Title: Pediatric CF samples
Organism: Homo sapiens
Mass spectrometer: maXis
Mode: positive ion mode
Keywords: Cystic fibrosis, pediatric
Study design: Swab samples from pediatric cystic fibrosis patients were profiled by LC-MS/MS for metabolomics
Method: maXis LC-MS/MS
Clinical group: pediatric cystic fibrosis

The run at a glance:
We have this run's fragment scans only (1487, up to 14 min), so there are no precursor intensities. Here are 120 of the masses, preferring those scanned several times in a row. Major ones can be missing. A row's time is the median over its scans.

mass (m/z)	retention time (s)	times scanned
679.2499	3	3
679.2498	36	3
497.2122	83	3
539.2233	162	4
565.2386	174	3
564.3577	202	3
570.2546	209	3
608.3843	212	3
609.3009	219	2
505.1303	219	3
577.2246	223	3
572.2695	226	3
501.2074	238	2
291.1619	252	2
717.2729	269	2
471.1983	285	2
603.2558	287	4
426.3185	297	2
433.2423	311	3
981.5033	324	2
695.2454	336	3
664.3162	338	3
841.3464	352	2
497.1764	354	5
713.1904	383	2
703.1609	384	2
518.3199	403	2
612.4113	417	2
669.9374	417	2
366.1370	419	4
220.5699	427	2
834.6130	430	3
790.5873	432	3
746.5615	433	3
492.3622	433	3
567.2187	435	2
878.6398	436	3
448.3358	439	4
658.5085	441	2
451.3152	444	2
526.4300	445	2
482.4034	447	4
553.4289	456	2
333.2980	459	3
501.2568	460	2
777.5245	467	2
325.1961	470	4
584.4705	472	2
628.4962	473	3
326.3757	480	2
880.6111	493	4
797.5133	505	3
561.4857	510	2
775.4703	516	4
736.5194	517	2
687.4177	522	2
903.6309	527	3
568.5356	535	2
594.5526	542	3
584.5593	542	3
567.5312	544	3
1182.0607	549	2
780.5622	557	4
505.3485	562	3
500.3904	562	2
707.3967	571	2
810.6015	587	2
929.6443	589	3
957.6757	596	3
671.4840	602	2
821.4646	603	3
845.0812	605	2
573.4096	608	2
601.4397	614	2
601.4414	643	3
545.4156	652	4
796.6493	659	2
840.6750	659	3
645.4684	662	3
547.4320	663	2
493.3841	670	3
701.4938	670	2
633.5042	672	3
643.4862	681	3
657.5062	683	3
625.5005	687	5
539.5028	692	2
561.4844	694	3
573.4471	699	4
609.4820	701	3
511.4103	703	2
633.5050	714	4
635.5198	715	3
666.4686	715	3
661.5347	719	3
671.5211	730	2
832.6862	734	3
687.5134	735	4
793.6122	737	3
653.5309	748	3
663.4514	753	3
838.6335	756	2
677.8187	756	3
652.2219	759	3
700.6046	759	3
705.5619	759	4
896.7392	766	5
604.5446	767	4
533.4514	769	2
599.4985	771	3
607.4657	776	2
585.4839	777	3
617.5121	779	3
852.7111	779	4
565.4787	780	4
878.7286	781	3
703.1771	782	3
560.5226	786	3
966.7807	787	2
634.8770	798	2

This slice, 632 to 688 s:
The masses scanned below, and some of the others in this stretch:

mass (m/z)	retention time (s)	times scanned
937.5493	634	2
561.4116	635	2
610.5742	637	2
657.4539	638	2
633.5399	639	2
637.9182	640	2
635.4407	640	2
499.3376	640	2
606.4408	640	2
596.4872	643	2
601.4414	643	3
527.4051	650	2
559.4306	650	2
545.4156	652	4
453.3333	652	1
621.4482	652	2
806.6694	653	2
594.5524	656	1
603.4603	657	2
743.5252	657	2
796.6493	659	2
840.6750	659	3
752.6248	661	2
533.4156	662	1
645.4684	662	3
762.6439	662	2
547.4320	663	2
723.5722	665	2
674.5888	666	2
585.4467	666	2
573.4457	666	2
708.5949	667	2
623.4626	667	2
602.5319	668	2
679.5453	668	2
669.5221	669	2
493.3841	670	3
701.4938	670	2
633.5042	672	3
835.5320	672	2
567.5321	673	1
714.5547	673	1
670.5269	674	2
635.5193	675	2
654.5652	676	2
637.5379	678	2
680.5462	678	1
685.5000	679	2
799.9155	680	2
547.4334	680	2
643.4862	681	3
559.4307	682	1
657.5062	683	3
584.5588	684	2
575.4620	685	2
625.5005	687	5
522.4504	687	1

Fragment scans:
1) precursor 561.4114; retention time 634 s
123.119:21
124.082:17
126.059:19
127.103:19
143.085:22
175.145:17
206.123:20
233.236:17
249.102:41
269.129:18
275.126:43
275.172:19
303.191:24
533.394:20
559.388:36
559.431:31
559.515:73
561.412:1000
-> Ion formula probably C34H57O6+. This scan alone may not settle the call.

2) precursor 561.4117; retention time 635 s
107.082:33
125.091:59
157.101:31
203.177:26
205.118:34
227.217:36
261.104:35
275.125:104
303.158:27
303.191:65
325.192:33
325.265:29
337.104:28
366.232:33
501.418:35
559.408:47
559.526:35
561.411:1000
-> Ion formula probably C34H57O6+. This scan alone may not settle the call.

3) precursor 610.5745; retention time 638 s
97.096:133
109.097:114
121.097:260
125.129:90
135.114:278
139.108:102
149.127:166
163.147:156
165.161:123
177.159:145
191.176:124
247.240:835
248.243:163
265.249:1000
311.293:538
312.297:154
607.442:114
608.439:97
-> Composition C38H76NO4+; not identified further. Some main peaks are unassigned, so the spectrum may be mixed.

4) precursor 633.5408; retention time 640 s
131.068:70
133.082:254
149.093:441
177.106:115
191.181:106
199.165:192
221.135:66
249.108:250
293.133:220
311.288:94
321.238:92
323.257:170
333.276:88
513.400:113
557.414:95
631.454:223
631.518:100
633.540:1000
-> Ion formula probably C38H74NaO5+. Another ion of the same compound would help confirm this.

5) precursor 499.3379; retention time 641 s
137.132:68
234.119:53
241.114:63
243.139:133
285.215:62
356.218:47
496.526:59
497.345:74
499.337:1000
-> Ion formula probably C29H48NaO5+. Another ion of the same compound would help confirm this.

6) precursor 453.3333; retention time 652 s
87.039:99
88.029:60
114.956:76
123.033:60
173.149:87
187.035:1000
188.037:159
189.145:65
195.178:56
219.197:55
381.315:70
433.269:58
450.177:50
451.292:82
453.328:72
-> Ion formula probably C28H46NaO3+. Another ion of the same compound would help confirm this. Estimated probability 0.68.
Peak formulas, by exact mass: m/z 187.035 C9H8NaO3+ | m/z 381.315 C27H41O+ | m/z 453.328 C28H46NaO3+ (precursor)

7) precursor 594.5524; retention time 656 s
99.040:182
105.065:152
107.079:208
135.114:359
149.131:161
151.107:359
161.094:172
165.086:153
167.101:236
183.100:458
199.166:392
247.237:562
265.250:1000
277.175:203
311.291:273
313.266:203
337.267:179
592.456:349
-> Ion formula probably C38H73O4+. The selected precursor is its M+1 isotope peak.

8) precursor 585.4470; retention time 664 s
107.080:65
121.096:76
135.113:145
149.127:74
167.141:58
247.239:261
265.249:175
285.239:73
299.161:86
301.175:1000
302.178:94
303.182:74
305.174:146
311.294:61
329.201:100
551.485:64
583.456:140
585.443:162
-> Ion formula probably C37H61O5+. This scan alone may not settle the call. Some main peaks are unassigned, so the spectrum may be mixed.

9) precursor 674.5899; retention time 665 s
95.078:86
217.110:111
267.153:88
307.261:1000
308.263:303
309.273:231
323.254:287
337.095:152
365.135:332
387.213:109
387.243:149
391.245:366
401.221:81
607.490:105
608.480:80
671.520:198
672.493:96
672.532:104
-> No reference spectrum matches. No confident formula.

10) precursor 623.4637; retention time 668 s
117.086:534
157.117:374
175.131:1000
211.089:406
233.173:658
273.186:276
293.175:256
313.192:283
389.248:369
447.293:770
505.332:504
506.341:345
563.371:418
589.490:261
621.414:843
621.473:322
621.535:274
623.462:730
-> Ion formula probably C38H64NaO5+. Another ion of the same compound would help confirm this. Some main peaks are unassigned, so the spectrum may be mixed.

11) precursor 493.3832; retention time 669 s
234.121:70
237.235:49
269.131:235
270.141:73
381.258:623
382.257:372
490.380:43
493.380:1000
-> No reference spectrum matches. Candidate ion formulas, none certain: C25H53N2O7+, score 0.17.

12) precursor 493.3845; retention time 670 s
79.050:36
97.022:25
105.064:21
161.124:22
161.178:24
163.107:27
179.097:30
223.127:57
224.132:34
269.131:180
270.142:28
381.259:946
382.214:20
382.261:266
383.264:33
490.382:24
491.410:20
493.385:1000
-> Likely formula C28H54O5 ([M+Na]+, ion C28H54NaO5+). This scan alone may not settle the call. Estimated probability 0.89.
Peak formulas, by exact mass: m/z 381.259 C20H38NaO5+ | m/z 493.385 C28H54NaO5+ (precursor)

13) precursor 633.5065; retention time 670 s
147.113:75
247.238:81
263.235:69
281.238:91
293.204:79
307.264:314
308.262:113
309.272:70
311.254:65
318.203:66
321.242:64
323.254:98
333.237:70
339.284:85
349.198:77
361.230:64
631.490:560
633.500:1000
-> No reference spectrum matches. No confident formula.

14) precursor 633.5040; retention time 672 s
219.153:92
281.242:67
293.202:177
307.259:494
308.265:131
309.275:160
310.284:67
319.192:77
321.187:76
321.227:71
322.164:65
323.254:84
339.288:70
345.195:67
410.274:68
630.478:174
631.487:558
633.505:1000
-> Composition C37H70NaO6+; not identified further. This scan alone may not settle the call.

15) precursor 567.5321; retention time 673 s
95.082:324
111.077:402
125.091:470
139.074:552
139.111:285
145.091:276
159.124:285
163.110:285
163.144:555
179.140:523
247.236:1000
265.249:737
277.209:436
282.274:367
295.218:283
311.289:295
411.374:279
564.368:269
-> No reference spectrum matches. No confident formula. Low-mass fragments fit 163.144 C7H19N2O2+, 159.124 C6H15N4O+.

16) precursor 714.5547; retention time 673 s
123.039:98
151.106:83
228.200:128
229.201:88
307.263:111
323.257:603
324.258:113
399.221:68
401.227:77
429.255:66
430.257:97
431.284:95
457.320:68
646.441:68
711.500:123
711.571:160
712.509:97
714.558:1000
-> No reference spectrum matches. No confident formula.

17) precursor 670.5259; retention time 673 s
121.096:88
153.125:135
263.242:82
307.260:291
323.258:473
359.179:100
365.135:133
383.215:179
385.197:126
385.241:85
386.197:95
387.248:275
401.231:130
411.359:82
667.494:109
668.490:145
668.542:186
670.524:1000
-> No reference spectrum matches. No confident formula. Low-mass fragments fit 121.096 C4H13N2O2+.

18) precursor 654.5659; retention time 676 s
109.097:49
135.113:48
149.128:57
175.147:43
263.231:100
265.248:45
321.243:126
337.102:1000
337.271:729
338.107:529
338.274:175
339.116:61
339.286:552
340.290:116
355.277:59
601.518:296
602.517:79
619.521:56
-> Ion formula probably C39H76NO6+.

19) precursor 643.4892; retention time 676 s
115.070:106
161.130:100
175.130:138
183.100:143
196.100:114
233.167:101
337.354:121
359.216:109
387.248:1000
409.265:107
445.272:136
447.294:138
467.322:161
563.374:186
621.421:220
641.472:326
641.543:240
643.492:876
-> Ion formula probably C38H68NaO6+.

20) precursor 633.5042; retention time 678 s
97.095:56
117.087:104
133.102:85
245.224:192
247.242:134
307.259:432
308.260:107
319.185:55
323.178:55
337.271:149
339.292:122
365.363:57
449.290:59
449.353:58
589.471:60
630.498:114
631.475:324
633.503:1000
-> Ion formula probably C37H70NaO6+. This scan alone may not settle the call.

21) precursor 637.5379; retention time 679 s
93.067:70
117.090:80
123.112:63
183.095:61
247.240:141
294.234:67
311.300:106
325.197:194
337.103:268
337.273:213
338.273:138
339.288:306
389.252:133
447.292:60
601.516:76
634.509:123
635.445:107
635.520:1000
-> Ion formula probably C39H73O6+.

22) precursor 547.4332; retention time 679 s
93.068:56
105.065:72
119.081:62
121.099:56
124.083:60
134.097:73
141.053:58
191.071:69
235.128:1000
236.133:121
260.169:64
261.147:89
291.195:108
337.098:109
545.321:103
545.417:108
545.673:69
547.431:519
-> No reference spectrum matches. No confident formula. Low-mass fragments fit 119.081 C4H11N2O2+, 105.065 C3H9N2O2+.

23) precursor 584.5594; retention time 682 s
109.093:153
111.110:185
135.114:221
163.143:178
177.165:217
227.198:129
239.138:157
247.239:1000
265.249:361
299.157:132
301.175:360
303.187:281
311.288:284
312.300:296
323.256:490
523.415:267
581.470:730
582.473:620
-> Likely formula C36H70O4 ([M+NH4]+, ion C36H74NO4+). Some main peaks are unassigned, so the spectrum may be mixed.

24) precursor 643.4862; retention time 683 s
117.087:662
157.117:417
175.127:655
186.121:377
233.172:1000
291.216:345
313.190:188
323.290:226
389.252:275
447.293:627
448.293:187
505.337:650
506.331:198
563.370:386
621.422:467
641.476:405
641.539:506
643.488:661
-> Ion formula probably C38H68NaO6+. This scan alone may not settle the call. Some main peaks are unassigned, so the spectrum may be mixed.

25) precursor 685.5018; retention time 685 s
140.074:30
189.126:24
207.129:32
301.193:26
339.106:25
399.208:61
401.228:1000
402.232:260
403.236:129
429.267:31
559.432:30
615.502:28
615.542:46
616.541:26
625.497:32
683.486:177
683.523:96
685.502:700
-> Ion formula probably C40H70NaO7+. Estimated probability 0.64.
Peak formulas, by exact mass: m/z 401.228 C22H34NaO5+ | m/z 685.502 C40H70NaO7+ (precursor)

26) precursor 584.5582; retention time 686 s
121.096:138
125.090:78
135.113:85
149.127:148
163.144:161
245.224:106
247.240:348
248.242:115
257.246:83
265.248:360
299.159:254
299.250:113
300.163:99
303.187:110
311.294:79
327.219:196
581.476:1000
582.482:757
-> Likely formula C36H70O4 ([M+NH4]+, ion C36H74NO4+). Some main peaks are unassigned, so the spectrum may be mixed.

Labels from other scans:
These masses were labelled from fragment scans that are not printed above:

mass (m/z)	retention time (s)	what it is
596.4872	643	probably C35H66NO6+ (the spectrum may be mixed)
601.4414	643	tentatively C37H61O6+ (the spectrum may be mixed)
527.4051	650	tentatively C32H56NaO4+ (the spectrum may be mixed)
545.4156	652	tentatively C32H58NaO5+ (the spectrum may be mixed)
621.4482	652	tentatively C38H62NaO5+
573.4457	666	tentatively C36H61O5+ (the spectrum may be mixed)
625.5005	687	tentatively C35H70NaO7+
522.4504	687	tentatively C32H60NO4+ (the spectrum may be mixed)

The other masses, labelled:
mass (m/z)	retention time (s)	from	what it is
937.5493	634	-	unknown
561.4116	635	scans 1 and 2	tentatively C34H57O6+
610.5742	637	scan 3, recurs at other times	probably C38H76NO4+ (the spectrum may be mixed) (perhaps background, or a peak's tail)
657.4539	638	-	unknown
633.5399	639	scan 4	tentatively C38H74NaO5+
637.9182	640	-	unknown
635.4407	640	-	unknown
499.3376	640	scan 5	tentatively C29H48NaO5+
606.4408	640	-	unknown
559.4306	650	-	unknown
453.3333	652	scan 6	tentatively C28H46NaO3+
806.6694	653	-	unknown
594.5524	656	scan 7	perhaps an isotope peak of C38H73O4+
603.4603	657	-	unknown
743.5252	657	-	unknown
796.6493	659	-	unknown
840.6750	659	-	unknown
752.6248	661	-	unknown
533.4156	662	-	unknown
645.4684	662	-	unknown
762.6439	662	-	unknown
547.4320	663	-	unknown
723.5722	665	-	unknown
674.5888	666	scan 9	unknown
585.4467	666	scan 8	tentatively C37H61O5+ (the spectrum may be mixed)
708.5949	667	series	likely an ethoxylated polymer, one of a series with steps of C2H4O
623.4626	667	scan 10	tentatively C38H64NaO5+ (the spectrum may be mixed)
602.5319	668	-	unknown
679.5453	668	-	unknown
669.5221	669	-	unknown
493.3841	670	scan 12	probably C28H54O5 [M+Na]+
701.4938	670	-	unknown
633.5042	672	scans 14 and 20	probably C37H70NaO6+
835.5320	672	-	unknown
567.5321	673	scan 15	unknown
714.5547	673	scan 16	unknown
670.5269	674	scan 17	unknown
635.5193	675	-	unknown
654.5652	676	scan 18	tentatively C39H76NO6+
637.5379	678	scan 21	tentatively C39H73O6+
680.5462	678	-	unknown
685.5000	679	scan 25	tentatively C40H70NaO7+
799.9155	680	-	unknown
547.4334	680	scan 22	unknown
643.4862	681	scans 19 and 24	tentatively C38H68NaO6+
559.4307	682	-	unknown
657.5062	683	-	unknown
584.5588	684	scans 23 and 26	probably C36H70O4 [M+NH4]+ (the spectrum may be mixed)
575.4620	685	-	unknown